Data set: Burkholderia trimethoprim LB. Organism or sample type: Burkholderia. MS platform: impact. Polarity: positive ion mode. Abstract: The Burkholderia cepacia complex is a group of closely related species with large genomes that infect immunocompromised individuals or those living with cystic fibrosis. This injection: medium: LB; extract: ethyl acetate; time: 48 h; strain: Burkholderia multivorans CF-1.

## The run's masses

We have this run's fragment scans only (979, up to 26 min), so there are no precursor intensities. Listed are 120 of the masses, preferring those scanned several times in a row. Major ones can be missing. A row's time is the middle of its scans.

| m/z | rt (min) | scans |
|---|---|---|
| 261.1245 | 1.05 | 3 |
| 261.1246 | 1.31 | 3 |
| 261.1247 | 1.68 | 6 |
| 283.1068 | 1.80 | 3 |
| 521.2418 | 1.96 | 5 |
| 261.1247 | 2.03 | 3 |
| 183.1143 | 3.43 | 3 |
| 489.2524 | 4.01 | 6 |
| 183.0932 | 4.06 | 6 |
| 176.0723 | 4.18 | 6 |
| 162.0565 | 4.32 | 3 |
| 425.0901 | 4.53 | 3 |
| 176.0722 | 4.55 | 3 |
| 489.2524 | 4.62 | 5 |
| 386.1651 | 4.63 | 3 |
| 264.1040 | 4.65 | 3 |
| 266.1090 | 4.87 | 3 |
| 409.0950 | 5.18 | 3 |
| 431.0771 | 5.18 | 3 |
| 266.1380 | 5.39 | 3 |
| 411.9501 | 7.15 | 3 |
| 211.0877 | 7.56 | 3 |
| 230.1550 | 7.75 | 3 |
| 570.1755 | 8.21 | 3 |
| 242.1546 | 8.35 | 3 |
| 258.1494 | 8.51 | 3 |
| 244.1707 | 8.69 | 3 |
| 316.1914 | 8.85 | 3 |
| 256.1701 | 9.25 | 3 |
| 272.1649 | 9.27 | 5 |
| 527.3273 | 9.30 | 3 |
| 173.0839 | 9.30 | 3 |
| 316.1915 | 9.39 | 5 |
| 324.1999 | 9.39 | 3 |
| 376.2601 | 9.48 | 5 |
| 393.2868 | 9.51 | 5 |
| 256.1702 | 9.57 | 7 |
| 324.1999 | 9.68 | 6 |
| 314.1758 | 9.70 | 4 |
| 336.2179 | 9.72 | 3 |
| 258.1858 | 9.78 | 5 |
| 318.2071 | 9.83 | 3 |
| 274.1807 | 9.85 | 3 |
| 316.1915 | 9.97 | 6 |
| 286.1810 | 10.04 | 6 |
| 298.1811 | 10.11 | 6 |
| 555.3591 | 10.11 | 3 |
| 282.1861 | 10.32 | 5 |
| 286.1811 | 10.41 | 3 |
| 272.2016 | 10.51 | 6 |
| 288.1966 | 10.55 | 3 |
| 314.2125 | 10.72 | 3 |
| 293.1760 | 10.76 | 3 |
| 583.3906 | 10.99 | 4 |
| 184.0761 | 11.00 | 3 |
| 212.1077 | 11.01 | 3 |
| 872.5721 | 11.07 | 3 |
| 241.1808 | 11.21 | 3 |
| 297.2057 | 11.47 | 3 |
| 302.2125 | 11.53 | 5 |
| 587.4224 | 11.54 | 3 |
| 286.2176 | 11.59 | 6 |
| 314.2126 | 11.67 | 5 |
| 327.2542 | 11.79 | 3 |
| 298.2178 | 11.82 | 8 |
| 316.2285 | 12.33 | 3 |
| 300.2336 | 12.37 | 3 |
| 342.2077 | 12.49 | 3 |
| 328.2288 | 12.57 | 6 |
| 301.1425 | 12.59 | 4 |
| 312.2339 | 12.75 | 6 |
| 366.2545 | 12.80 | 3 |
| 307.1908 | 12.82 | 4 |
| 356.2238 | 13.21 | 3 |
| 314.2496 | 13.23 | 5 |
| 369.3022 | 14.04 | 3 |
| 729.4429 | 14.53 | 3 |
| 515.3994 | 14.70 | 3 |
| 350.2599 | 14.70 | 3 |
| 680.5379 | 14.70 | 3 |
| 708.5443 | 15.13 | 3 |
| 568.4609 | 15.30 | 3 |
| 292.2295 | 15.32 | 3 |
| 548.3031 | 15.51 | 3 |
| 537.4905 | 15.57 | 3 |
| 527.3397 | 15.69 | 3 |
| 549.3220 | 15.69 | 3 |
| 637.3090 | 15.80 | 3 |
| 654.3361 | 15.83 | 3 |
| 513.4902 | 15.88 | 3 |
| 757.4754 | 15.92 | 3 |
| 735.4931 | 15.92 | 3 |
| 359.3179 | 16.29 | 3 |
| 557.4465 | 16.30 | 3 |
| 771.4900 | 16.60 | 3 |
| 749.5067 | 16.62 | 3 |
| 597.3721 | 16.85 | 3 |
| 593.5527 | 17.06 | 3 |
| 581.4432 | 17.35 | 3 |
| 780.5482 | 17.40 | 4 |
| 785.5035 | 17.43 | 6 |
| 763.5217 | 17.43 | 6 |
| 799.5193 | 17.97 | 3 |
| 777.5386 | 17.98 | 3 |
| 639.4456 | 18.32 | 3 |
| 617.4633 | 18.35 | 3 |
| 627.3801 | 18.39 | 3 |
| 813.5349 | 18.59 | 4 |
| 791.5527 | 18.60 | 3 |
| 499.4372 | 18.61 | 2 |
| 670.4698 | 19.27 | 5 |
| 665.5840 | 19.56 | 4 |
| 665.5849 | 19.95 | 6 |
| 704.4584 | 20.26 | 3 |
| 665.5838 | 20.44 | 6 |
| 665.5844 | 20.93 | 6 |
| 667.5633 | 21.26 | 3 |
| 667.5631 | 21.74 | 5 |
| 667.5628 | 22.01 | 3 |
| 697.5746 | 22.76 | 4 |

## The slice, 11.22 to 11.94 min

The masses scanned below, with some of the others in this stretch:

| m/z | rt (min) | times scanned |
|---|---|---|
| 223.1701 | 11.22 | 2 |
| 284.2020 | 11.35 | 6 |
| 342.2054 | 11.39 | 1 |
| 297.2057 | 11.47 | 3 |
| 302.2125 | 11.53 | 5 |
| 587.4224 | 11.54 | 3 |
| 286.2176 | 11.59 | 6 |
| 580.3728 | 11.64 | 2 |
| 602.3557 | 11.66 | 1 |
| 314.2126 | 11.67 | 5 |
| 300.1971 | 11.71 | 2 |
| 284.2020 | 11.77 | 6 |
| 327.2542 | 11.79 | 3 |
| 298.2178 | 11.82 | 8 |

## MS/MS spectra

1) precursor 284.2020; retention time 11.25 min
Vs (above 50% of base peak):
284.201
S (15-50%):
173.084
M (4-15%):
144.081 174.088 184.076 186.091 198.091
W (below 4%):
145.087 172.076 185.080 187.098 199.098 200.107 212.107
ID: Tentatively 3-methyl-2-[(E)-non-2-enyl]-1H-quinolin-4-one, CCCCCCC=CCc1[nH]c2ccccc2c(=O)c1C (C19H25NO, [M+H]+). Likely class: Quinolines and derivatives.
Possible structures for C19H25NO [M+H]+ (probability): 3-methyl-2-[(E)-non-2-enyl]-1H-quinolin-4-one, CCCCCCC=CCc1[nH]c2ccccc2c(=O)c1C, p=62%; 2-methyl-3-[(Z)-non-2-enyl]-1H-quinolin-4-one, CCCCCCC=CCc1c(C)[nH]c2ccccc2c1=O, p=6%; something else, p=32%
Assigned peaks: m/z 144.081 C10H10N+; m/z 172.076 C11H10NO+; m/z 184.076 C12H10NO+; m/z 186.091 C12H12NO+ (loss of C7H14); m/z 198.091 C13H12NO+ (loss of C6H14); m/z 200.107 C13H14NO+ (loss of C6H12); m/z 212.107 C14H14NO+ (loss of C5H12); m/z 284.201 C19H26NO+ (precursor)

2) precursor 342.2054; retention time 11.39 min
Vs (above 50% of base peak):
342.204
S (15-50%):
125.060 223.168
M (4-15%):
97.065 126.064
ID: Tentatively Phe-C10:0, CCCCCCCCCC(=O)NC(Cc1ccccc1)C(=O)O (C19H29NO3, [M+Na]+).
Possible structures for C19H29NO3 [M+Na]+ (probability): Phe-C10:0, CCCCCCCCCC(=O)NC(Cc1ccccc1)C(=O)O, p=62%; something else, p=38%
Assigned peaks: m/z 97.065 C6H9O+; m/z 125.060 C7H9O2+; m/z 342.204 C19H29NNaO3+ (precursor)

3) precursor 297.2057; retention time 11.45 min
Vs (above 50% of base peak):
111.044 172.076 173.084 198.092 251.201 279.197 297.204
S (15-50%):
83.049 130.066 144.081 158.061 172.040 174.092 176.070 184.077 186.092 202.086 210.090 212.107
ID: Neutral losses: CH2O2 to 251.201. Fragments with one fitting formula: 130.066 C9H8N+. Possible markers: 130.066 (indole methylene).

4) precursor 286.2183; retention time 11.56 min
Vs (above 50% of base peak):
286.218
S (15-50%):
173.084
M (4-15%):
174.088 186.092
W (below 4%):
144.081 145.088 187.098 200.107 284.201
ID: [M+H]+, C19H27NO, CCCCCCCCCc1[nH]c2ccccc2c(=O)c1C, HMNQ [level 2] Could also be 1-Methyl-2-nonylquinolin-4(1H)-one (CCCCCCCCCc1cc(=O)c2ccccc2n1C). Compound class: Organoheterocyclic compounds / Quinolines and derivatives.
Assigned peaks: m/z 144.081 C10H10N+; m/z 186.092 C12H12NO+; m/z 200.107 C13H14NO+ (loss of C6H14); m/z 286.218 C19H28NO+ (precursor)

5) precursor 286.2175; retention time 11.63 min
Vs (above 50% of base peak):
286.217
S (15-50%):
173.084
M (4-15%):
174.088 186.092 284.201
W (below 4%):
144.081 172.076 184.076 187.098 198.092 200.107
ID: C19H27NO, seen as [M+H]+. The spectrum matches HMNQ, CCCCCCCCCc1[nH]c2ccccc2c(=O)c1C (MSI level 2). Class: Organoheterocyclic compounds > Quinolines and derivatives.
Assigned peaks: m/z 144.081 C10H10N+; m/z 172.076 C11H10NO+; m/z 186.092 C12H12NO+; m/z 200.107 C13H14NO+ (loss of C6H14); m/z 286.217 C19H28NO+ (precursor)

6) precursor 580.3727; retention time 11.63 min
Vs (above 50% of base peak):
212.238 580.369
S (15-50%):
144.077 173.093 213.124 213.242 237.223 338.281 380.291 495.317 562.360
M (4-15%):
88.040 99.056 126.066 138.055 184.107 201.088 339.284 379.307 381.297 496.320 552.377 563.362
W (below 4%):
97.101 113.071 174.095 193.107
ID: Neutral losses: H2O to 562.360. Fragments with one fitting formula: 99.056 C4H7N2O+, 88.040 C3H6NO2+. Candidate ion formulas, none certain: C29H50N5O7+, score 0.18.

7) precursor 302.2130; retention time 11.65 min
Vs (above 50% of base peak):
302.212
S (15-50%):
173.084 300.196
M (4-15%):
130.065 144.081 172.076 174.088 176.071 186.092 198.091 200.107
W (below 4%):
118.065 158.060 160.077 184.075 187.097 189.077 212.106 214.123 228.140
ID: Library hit: C(CCCC)CCCCc1c(C)c(O)c2ccccc2[n+]1[O-]; C19H27NO2; [M+H]+. A positional isomer or stereoisomer could give the same spectrum.
Assigned peaks: m/z 118.065 C8H8N+; m/z 130.065 C9H8N+; m/z 144.081 C10H10N+; m/z 158.060 C10H8NO+; m/z 160.077 C10H10NO+; m/z 172.076 C11H10NO+; m/z 176.071 C10H10NO2+; m/z 186.092 C12H12NO+; m/z 200.107 C13H14NO+; m/z 214.123 C14H16NO+ (loss of C5H12O); m/z 228.140 C15H18NO+ (loss of C4H10O); m/z 302.212 C19H28NO2+ (precursor)

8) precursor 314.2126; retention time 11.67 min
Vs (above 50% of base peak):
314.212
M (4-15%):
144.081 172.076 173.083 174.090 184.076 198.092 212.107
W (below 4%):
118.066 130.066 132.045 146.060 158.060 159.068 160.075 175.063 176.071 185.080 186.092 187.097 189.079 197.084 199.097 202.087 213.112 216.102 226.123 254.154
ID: The ion is best explained as C20H28NO2+.
Assigned peaks: m/z 118.066 C8H8N+; m/z 130.066 C9H8N+; m/z 132.045 C8H6NO+; m/z 144.081 C10H10N+; m/z 146.060 C9H8NO+; m/z 158.060 C10H8NO+; m/z 160.075 C10H10NO+; m/z 172.076 C11H10NO+; m/z 174.090 C11H12NO+; m/z 176.071 C10H10NO2+; m/z 184.076 C12H10NO+; m/z 186.092 C12H12NO+; m/z 198.092 C13H12NO+; m/z 202.087 C12H12NO2+; m/z 212.107 C14H14NO+; m/z 216.102 C13H14NO2+ (loss of C7H14); m/z 226.123 C15H16NO+ (loss of C5H12O); m/z 254.154 C17H20NO+ (loss of C3H8O); m/z 314.212 C20H28NO2+ (precursor)

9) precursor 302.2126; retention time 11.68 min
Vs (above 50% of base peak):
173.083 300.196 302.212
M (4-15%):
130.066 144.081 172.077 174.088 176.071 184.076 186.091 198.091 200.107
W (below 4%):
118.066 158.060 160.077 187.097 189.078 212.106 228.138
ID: C19H27NO2, [M+H]+, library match (level 2). SMILES c1(O)c(C)c(CCCCCCCCC)[n+]([O-])c2ccccc12 Isomers are not excluded.
Assigned peaks: m/z 118.066 C8H8N+; m/z 130.066 C9H8N+; m/z 144.081 C10H10N+; m/z 158.060 C10H8NO+; m/z 160.077 C10H10NO+; m/z 172.077 C11H10NO+; m/z 176.071 C10H10NO2+; m/z 186.091 C12H12NO+; m/z 200.107 C13H14NO+; m/z 228.138 C15H18NO+ (loss of C4H10O); m/z 302.212 C19H28NO2+ (precursor)

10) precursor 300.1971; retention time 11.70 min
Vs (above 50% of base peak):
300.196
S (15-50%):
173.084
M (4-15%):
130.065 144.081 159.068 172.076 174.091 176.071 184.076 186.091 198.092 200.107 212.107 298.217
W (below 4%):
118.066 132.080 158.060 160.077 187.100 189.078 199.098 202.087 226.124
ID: Likely formula C19H25NO2 ([M+H]+, ion C19H26NO2+). Likely class: Quinolines and derivatives.
Possible structures for C19H25NO2 [M+H]+ (probability): 1-hydroxy-3-methyl-2-[(E)-non-2-enyl]quinolin-4-one, CCCCCCC=CCc1c(C)c(=O)c2ccccc2n1O, p=40%; something else, p=60%
Assigned peaks: m/z 118.066 C8H8N+; m/z 130.065 C9H8N+; m/z 132.080 C9H10N+; m/z 144.081 C10H10N+; m/z 158.060 C10H8NO+; m/z 160.077 C10H10NO+; m/z 172.076 C11H10NO+; m/z 174.091 C11H12NO+; m/z 176.071 C10H10NO2+; m/z 184.076 C12H10NO+; m/z 186.091 C12H12NO+; m/z 198.092 C13H12NO+; m/z 200.107 C13H14NO+; m/z 202.087 C12H12NO2+ (loss of C7H14); m/z 212.107 C14H14NO+ (loss of C5H12O); m/z 226.124 C15H16NO+ (loss of C4H10O); m/z 300.196 C19H26NO2+ (precursor)

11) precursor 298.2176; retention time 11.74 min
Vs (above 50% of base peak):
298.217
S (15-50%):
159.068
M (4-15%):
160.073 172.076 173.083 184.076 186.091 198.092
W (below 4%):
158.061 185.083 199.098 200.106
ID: [M+H]+ of C20H27NO; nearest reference CCCCCCCCC=CCc1cc(=O)c2ccccc2[nH]1, or a close isomer. Chain isomers are possible.
Assigned peaks: m/z 158.061 C10H8NO+; m/z 172.076 C11H10NO+; m/z 184.076 C12H10NO+; m/z 186.091 C12H12NO+; m/z 198.092 C13H12NO+; m/z 200.106 C13H14NO+ (loss of C7H14); m/z 298.217 C20H28NO+ (precursor)

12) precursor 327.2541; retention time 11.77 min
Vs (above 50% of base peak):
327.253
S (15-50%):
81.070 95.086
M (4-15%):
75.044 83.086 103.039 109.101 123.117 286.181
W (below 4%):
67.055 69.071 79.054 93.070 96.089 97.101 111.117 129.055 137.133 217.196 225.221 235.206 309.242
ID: Likely formula C19H34O4 ([M+H]+, ion C19H35O4+).
Assigned peaks: m/z 67.055 C5H7+; m/z 69.071 C5H9+; m/z 75.044 C3H7O2+; m/z 79.054 C6H7+; m/z 81.070 C6H9+; m/z 83.086 C6H11+; m/z 93.070 C7H9+; m/z 95.086 C7H11+; m/z 97.101 C7H13+; m/z 103.039 C4H7O3+; m/z 109.101 C8H13+; m/z 111.117 C8H15+; m/z 123.117 C9H15+; m/z 129.055 C6H9O3+; m/z 137.133 C10H17+; m/z 217.196 C16H25+; m/z 225.221 C15H29O+; m/z 235.206 C16H27O+ (loss of C3H8O3); m/z 309.242 C19H33O3+ (loss of H2O); m/z 327.253 C19H35O4+ (precursor)

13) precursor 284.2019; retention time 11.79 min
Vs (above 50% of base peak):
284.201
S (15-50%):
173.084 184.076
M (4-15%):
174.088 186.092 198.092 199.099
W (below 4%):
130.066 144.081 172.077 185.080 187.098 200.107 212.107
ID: Formula C19H25NO ([M+H]+), rings plus double bonds: 8. No structure assigned.
Assigned peaks: m/z 144.081 C10H10N+; m/z 172.077 C11H10NO+; m/z 184.076 C12H10NO+; m/z 186.092 C12H12NO+ (loss of C7H14); m/z 198.092 C13H12NO+ (loss of C6H14); m/z 200.107 C13H14NO+ (loss of C6H12); m/z 212.107 C14H14NO+ (loss of C5H12); m/z 284.201 C19H26NO+ (precursor)

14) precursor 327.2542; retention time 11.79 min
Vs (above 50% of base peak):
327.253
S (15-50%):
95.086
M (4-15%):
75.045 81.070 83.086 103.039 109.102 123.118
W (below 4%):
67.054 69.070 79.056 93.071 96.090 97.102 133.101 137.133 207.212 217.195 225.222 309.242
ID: Likely formula C19H34O4 ([M+H]+, ion C19H35O4+).
Assigned peaks: m/z 67.054 C5H7+; m/z 69.070 C5H9+; m/z 75.045 C3H7O2+; m/z 79.056 C6H7+; m/z 81.070 C6H9+; m/z 83.086 C6H11+; m/z 93.071 C7H9+; m/z 95.086 C7H11+; m/z 97.102 C7H13+; m/z 103.039 C4H7O3+; m/z 109.102 C8H13+; m/z 123.118 C9H15+; m/z 133.101 C10H13+; m/z 137.133 C10H17+; m/z 207.212 C15H27+; m/z 217.195 C16H25+; m/z 225.222 C15H29O+; m/z 309.242 C19H33O3+ (loss of H2O); m/z 327.253 C19H35O4+ (precursor)

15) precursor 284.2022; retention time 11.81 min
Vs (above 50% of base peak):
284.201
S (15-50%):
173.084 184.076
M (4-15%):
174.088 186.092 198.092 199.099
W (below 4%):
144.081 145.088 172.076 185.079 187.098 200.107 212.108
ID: C19H26NO+ fits the precursor's mass; [M+H]+ of C19H25NO. Structure not assigned.
Assigned peaks: m/z 144.081 C10H10N+; m/z 172.076 C11H10NO+; m/z 184.076 C12H10NO+; m/z 186.092 C12H12NO+ (loss of C7H14); m/z 198.092 C13H12NO+ (loss of C6H14); m/z 200.107 C13H14NO+ (loss of C6H12); m/z 212.108 C14H14NO+ (loss of C5H12); m/z 284.201 C19H26NO+ (precursor)

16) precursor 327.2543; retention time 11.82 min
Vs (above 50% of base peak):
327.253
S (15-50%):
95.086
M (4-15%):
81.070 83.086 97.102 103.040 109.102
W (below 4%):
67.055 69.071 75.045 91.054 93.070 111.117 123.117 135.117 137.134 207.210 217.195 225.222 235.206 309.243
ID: Composition C19H35O4+; not identified further.
Assigned peaks: m/z 67.055 C5H7+; m/z 69.071 C5H9+; m/z 75.045 C3H7O2+; m/z 81.070 C6H9+; m/z 83.086 C6H11+; m/z 91.054 C7H7+; m/z 93.070 C7H9+; m/z 95.086 C7H11+; m/z 97.102 C7H13+; m/z 103.040 C4H7O3+; m/z 109.102 C8H13+; m/z 111.117 C8H15+; m/z 123.117 C9H15+; m/z 135.117 C10H15+; m/z 137.134 C10H17+; m/z 207.210 C15H27+; m/z 217.195 C16H25+; m/z 225.222 C15H29O+; m/z 235.206 C16H27O+ (loss of C3H8O3); m/z 309.243 C19H33O3+ (loss of H2O); m/z 327.253 C19H35O4+ (precursor)

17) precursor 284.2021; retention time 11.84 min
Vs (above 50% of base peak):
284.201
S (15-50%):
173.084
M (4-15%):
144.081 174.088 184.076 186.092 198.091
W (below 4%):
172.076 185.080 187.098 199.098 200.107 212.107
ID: C19H26NO+ fits the precursor's mass; [M+H]+ of C19H25NO. Structure not assigned.
Assigned peaks: m/z 144.081 C10H10N+; m/z 172.076 C11H10NO+; m/z 184.076 C12H10NO+; m/z 186.092 C12H12NO+ (loss of C7H14); m/z 198.091 C13H12NO+ (loss of C6H14); m/z 200.107 C13H14NO+ (loss of C6H12); m/z 212.107 C14H14NO+ (loss of C5H12); m/z 284.201 C19H26NO+ (precursor)

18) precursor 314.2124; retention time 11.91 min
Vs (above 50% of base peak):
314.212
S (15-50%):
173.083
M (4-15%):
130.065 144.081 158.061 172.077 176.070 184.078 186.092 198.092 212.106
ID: Likely formula C20H27NO2 ([M+H]+, ion C20H28NO2+). Likely class: Quinolines and derivatives.
Possible structures for C20H27NO2 [M+H]+ (probability): 1-methoxy-3-methyl-2-[(E)-non-2-enyl]quinolin-4-one, CCCCCCC=CCc1c(C)c(=O)c2ccccc2n1OC, p=13%; 2-((Z)-undec-4'-enyl)-4-hydroxyquinoline N-oxide, CCCCCCC=CCCCc1cc(O)c2ccccc2[n+]1[O-], p=7%; CCCCCCCC=CCc1c(C)c(O)c2ccccc2[n+]1[O-] (in silico), p=6%; something else, p=74%
Assigned peaks: m/z 130.065 C9H8N+; m/z 144.081 C10H10N+; m/z 158.061 C10H8NO+; m/z 172.077 C11H10NO+; m/z 176.070 C10H10NO2+; m/z 186.092 C12H12NO+; m/z 198.092 C13H12NO+; m/z 212.106 C14H14NO+; m/z 314.212 C20H28NO2+ (precursor)

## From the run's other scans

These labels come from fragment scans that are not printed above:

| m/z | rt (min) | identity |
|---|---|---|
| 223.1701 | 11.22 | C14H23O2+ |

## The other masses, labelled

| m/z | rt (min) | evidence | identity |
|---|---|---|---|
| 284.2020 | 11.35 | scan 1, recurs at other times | tentatively 3-methyl-2-[(E)-non-2-enyl]-1H-quinolin-4-one, C19H25NO [M+H]+ (perhaps background, or a peak's tail) |
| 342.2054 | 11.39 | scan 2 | tentatively Phe-C10:0, C19H29NO3 [M+Na]+ |
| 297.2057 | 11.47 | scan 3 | not assigned |
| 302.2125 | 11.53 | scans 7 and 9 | putatively CCCCCCCCCc1c(C)c(O)c2ccccc2[n+]1[O-], C19H27NO2 [M+H]+ |
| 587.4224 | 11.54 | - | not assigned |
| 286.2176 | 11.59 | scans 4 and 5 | putatively HMNQ or an isomer, C19H27NO [M+H]+ |
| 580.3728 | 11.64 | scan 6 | not assigned |
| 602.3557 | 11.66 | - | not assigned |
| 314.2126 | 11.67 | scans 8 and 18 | probably C20H27NO2 [M+H]+ |
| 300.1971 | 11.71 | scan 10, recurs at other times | probably C19H25NO2 [M+H]+ (perhaps background, or a peak's tail) |
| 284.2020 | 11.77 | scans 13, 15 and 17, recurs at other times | probably C19H25NO [M+H]+ (perhaps background, or a peak's tail) |
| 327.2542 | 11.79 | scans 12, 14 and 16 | probably C19H34O4 [M+H]+ |
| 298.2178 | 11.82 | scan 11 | tentatively CCCCCCCCC=CCc1cc(=O)c2ccccc2[nH]1 or an isomer, C20H27NO [M+H]+ |